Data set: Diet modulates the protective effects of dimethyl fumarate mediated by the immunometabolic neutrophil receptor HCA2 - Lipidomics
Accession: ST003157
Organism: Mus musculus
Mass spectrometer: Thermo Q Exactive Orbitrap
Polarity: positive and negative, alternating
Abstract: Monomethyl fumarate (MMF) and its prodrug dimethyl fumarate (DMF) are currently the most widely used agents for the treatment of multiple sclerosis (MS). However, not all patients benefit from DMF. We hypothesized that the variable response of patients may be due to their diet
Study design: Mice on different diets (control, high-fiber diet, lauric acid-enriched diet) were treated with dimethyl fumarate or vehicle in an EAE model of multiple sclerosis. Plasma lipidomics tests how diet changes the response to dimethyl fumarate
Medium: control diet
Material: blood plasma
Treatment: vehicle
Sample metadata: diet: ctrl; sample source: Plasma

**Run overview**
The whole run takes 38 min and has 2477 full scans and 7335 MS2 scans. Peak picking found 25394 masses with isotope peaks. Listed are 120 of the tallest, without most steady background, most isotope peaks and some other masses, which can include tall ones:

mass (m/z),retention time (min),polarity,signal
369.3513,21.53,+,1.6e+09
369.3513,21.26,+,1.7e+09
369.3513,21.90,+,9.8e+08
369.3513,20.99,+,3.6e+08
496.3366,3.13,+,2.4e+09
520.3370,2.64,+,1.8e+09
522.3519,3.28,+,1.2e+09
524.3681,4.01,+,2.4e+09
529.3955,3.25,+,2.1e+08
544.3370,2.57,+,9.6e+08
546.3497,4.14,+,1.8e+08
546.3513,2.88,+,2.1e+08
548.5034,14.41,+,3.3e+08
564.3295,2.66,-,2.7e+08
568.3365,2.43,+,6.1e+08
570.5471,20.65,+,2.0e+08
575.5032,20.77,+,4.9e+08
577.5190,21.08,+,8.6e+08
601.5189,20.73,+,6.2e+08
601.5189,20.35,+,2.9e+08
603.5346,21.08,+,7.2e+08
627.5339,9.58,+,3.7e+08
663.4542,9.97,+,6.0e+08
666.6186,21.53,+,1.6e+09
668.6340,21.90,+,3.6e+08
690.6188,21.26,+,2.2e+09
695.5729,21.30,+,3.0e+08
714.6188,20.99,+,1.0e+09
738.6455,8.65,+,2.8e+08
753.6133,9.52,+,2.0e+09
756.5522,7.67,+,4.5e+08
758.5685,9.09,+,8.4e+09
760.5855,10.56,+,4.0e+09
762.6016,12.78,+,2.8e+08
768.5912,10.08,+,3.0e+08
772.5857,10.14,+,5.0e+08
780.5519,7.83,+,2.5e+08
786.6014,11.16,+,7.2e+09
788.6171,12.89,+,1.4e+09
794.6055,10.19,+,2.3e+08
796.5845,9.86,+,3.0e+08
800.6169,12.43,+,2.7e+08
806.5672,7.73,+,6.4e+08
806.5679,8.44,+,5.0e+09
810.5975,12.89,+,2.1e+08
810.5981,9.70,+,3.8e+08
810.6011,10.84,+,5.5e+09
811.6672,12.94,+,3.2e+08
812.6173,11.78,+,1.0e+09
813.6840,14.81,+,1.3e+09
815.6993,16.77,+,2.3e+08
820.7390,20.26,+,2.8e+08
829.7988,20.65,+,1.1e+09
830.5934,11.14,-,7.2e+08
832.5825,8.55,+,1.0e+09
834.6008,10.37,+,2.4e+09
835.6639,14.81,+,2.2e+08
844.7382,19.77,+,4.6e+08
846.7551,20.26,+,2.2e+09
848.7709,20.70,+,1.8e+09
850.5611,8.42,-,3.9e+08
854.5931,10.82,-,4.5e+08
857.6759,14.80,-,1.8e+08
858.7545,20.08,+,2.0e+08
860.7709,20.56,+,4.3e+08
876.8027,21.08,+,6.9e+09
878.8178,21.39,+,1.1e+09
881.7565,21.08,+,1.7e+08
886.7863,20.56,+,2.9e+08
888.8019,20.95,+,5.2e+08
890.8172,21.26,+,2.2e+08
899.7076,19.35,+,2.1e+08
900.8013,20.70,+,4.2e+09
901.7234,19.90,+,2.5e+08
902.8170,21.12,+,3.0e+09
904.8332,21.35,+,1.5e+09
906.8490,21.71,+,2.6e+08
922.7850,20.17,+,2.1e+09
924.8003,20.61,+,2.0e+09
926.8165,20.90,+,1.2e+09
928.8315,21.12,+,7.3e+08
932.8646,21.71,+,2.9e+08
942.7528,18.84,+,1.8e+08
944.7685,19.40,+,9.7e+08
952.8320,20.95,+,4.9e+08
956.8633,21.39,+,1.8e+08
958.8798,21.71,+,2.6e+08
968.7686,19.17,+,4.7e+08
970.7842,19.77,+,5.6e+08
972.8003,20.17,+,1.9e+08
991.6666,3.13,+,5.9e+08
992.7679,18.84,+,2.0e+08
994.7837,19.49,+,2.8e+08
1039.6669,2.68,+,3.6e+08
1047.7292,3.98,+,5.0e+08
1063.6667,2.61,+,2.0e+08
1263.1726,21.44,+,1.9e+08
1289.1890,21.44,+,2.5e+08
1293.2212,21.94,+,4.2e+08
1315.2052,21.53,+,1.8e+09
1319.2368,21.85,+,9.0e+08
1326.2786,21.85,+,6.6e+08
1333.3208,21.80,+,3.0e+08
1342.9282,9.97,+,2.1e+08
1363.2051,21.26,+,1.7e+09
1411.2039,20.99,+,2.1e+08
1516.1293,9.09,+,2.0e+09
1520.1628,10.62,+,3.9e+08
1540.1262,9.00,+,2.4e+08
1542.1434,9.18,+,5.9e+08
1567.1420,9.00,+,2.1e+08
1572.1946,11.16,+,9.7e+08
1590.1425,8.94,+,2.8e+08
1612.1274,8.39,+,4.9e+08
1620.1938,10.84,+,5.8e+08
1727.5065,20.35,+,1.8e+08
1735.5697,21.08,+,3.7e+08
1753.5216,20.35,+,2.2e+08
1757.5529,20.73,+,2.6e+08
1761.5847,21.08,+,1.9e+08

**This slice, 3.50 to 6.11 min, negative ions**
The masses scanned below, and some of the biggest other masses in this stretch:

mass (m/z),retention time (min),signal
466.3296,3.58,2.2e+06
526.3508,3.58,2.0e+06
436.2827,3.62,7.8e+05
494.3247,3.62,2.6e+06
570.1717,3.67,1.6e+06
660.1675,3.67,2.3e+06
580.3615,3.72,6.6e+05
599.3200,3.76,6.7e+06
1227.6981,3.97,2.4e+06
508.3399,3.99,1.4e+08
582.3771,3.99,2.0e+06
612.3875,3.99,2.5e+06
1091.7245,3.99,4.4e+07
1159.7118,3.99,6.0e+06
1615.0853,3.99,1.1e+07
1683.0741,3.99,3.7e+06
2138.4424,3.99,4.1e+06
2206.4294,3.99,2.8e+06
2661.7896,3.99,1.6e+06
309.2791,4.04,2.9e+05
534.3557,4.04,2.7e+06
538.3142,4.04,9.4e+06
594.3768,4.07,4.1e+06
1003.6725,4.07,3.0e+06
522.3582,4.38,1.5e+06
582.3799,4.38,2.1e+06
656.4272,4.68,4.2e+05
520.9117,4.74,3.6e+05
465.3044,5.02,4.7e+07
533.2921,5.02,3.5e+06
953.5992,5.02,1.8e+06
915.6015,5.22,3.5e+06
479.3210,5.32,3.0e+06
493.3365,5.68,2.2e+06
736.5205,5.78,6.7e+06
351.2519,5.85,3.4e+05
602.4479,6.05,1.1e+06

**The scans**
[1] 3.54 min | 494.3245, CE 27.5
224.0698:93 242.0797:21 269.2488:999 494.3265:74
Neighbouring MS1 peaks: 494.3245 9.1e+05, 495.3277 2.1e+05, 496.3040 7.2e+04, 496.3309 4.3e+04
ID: Composition C24H49NO7P-; not identified further. Likely class: Glycerophospholipids.
Peak formulas, by exact mass:
  494.3265 precursor
  269.2488 C17H33O2-
  224.0698 C7H15NO5P-

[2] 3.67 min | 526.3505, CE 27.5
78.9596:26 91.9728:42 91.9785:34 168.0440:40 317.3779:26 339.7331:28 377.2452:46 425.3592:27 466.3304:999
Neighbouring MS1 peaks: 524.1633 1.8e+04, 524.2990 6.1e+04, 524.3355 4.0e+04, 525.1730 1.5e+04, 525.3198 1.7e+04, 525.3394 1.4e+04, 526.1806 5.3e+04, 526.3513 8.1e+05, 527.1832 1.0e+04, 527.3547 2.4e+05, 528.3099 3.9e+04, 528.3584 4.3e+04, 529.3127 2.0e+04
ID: Ion C25H53NO8P-, likely [M+HCOO]- of C24H52NO6P; structure open. Likely class: Glycerophospholipids.
Peak formulas, by exact mass:
  466.3304 C23H49NO6P- loss of C2H4O2
  377.2452 C19H38O5P-
  168.0440 C4H11NO4P-

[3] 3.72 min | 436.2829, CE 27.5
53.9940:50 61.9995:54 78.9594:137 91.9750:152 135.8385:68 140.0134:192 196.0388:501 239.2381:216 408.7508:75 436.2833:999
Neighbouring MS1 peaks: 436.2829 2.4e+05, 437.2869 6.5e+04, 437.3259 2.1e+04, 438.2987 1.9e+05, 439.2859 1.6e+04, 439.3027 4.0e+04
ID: Composition C21H43NO6P-; not identified further. Likely class: Glycerophospholipids.
Peak formulas, by exact mass:
  436.2833 precursor
  239.2381 C16H31O-
  196.0388 C5H11NO5P-
  78.9594 O3P-

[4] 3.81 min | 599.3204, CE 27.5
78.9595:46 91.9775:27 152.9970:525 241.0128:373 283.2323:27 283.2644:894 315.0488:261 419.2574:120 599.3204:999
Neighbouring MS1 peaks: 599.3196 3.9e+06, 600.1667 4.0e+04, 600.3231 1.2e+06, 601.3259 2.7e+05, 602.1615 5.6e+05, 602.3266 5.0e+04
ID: [M-H]- of LPI 18:0, C27H53O12P (rule-based lipid annotation).
Peak formulas, by exact mass:
  599.3204 precursor
  419.2574 C21H40O6P-
  315.0488 C9H16O10P-
  283.2644 C18H35O2-
  241.0128 C6H10O8P-
  152.9970 C3H6O5P-
  78.9595 O3P-

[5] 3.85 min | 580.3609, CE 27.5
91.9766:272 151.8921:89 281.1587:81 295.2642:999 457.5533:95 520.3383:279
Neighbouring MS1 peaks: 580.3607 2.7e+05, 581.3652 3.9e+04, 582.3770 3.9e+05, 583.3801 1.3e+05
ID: Fragments are those of a lysophosphatidylcholine. Mass fits LPC 19:1, C27H54NO7P, as [M+HCOO]-.
Peak formulas, by exact mass:
  295.2642 C19H35O2-

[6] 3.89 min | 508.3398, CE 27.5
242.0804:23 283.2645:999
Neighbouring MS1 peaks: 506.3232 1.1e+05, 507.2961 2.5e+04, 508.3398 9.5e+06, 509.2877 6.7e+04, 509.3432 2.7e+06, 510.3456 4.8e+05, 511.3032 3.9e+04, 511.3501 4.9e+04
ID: Ion C25H51NO7P-, likely [M-H]- of C25H52NO7P; structure open. Likely class: Glycerophospholipids.
Peak formulas, by exact mass:
  283.2645 C18H35O2-
Chance of each structure for C25H52NO7P [M-H]-:
  CCCCCCCCCCCCCCCCCC(=O)OCC(O)COP(=O)(O)OCCN(C)C (0.47)
  not listed (0.53)

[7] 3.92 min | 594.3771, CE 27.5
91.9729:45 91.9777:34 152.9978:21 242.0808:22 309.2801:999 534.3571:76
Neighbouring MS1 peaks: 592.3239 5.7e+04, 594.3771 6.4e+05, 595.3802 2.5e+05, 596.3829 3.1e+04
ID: Level 3: LPC 20:1 | C28H56NO7P | [M+HCOO]-.
Peak formulas, by exact mass:
  534.3571 C27H53NO7P- loss of C2H4O2
  309.2801 C20H37O2-

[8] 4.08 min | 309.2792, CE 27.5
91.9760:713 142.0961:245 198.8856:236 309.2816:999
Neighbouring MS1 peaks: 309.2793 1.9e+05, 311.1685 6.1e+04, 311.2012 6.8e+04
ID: Appears at about the same time as scan 7, whose fragments include this mass, so it may be a piece broken off in the ion source. Without that clue: Tentative composition C20H37O2-.

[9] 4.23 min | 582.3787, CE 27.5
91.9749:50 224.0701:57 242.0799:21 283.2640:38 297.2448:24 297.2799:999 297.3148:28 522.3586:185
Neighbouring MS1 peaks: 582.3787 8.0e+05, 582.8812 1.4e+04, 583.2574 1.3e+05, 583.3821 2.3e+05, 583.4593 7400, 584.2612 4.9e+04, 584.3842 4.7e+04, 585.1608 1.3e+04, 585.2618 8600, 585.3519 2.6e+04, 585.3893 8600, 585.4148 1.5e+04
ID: [M+HCOO]- of LPC 19:0, C27H56NO7P (rule-based lipid annotation). The spectrum gives chain length, not branching or attachment site.
Peak formulas, by exact mass:
  522.3586 C26H53NO7P- loss of C2H4O2
  297.2799 C19H37O2-
  224.0701 C7H15NO5P-

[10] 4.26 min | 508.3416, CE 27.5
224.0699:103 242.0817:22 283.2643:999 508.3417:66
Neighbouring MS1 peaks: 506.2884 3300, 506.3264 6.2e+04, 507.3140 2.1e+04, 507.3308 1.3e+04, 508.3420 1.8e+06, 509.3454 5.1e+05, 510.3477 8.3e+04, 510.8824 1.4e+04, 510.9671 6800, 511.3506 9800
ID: Ion C25H51NO7P-, likely [M-H]- of C25H52NO7P; structure open. Likely class: Glycerophospholipids.
Peak formulas, by exact mass:
  508.3417 precursor
  283.2643 C18H35O2-
  224.0699 C7H15NO5P-
Chance of each structure for C25H52NO7P [M-H]-:
  CCCCCCCCCCCCCCCCCC(=O)OCC(O)COP(=O)(O)OCCN(C)C (0.47)
  not listed (0.53)

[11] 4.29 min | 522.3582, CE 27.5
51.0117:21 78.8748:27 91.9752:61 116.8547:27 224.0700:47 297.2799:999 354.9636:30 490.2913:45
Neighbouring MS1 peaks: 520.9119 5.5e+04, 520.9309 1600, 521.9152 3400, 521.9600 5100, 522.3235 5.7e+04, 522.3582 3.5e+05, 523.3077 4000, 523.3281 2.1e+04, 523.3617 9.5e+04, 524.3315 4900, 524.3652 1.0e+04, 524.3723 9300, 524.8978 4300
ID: Ion C26H53NO7P-, likely [M-H]- of C26H54NO7P; structure open. Likely class: Glycerophospholipids.
Peak formulas, by exact mass:
  297.2799 C19H37O2-
  224.0700 C7H15NO5P-

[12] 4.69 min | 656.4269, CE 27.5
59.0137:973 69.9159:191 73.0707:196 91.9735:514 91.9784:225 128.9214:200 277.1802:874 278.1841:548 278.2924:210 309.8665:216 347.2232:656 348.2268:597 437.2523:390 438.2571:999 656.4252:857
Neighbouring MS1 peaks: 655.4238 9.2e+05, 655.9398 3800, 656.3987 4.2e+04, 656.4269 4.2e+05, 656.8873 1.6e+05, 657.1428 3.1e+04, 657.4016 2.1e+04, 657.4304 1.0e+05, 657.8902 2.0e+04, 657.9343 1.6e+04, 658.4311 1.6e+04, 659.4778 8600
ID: Composition C39H59O8-; not identified further. What was isolated is the M+1 isotope of that ion.

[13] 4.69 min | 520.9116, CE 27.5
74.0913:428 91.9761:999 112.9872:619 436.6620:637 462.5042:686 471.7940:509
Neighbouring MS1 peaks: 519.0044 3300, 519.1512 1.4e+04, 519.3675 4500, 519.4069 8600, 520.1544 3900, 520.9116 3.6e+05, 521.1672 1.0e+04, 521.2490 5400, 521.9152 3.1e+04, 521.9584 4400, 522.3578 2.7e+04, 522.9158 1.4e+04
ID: Reads as inorganic or metal-containing ion.

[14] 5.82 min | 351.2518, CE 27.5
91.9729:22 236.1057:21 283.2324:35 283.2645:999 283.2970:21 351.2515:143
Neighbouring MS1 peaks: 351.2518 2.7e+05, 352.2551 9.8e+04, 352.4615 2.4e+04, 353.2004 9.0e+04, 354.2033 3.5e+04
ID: Tentative composition C21H35O4-.

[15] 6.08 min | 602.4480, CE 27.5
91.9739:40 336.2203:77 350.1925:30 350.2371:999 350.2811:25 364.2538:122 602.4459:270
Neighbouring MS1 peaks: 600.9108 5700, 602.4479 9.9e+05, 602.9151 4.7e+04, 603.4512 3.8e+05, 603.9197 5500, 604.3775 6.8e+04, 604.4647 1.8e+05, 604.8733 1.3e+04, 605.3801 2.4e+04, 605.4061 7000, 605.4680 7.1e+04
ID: Ion C33H64NO6S-, likely [M-H]- of C33H65NO6S; structure open. Likely class: Fatty Acyls.
Peak formulas, by exact mass:
  602.4459 precursor
  364.2538 C18H38NO4S-
  350.2371 C17H36NO4S-
  336.2203 C16H34NO4S-

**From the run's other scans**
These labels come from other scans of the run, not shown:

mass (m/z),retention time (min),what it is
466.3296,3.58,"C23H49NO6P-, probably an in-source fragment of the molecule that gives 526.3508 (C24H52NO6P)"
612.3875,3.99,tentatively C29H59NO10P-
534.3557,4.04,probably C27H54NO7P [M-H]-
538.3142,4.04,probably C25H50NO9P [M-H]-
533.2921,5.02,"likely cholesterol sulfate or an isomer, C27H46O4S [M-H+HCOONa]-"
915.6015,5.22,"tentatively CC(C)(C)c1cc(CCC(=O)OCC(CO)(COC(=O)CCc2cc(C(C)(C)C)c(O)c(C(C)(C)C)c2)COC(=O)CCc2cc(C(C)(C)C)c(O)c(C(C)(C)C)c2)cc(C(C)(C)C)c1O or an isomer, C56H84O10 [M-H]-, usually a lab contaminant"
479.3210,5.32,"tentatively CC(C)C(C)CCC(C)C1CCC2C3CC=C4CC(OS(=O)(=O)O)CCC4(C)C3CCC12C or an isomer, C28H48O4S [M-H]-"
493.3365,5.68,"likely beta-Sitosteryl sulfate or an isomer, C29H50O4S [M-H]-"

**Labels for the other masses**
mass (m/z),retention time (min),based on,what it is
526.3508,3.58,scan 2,probably C24H52NO6P [M+HCOO]-
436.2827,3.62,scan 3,C21H43NO6P-
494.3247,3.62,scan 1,C24H49NO7P-
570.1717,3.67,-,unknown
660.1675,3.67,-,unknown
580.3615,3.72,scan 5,"LPC 19:1, C27H54NO7P [M+HCOO]-"
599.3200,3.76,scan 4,"LPI 18:0, C27H53O12P [M-H]-"
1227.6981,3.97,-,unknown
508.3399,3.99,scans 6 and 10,probably C25H52NO7P [M-H]-
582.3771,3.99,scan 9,"LPC 19:0, C27H56NO7P [M+HCOO]-"
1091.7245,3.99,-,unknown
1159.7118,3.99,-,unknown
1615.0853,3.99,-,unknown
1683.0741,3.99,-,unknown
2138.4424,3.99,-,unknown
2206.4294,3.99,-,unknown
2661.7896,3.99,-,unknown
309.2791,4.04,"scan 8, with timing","C20H37O2-, probably an in-source fragment of the molecule that gives 594.3768 (LPC 20:1)"
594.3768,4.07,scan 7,"LPC 20:1, C28H56NO7P [M+HCOO]-"
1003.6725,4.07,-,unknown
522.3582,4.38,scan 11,probably C26H54NO7P [M-H]-
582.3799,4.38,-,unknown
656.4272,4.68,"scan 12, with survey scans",probably an isotope peak of 655.4241
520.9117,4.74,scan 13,probably an inorganic or metal-containing ion
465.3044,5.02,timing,probably [M-H]- of the molecule that gives 533.2921 (likely cholesterol sulfate or an isomer)
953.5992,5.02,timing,probably [2M+Na-2H]- of the molecule that gives 533.2921 (likely cholesterol sulfate or an isomer)
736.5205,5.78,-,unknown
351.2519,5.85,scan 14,tentatively C21H35O4-
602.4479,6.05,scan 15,probably C33H65NO6S [M-H]-

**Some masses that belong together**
- At 3.58 min, 2 masses probably come from one molecule, C24H52NO6P: 526.3508 [M+HCOO]- and 466.3296 fragment.
- At 4.07 min, 2 masses probably come from one molecule, LPC 20:1 (C28H56NO7P): 594.3768 [M+HCOO]- and 309.2791 fragment.
- At 5.02 min, 3 masses probably come from one molecule, likely cholesterol sulfate or an isomer (C27H46O4S): 533.2921 [M-H+HCOONa]-, 465.3044 [M-H]- and 953.5992 [2M+Na-2H]-.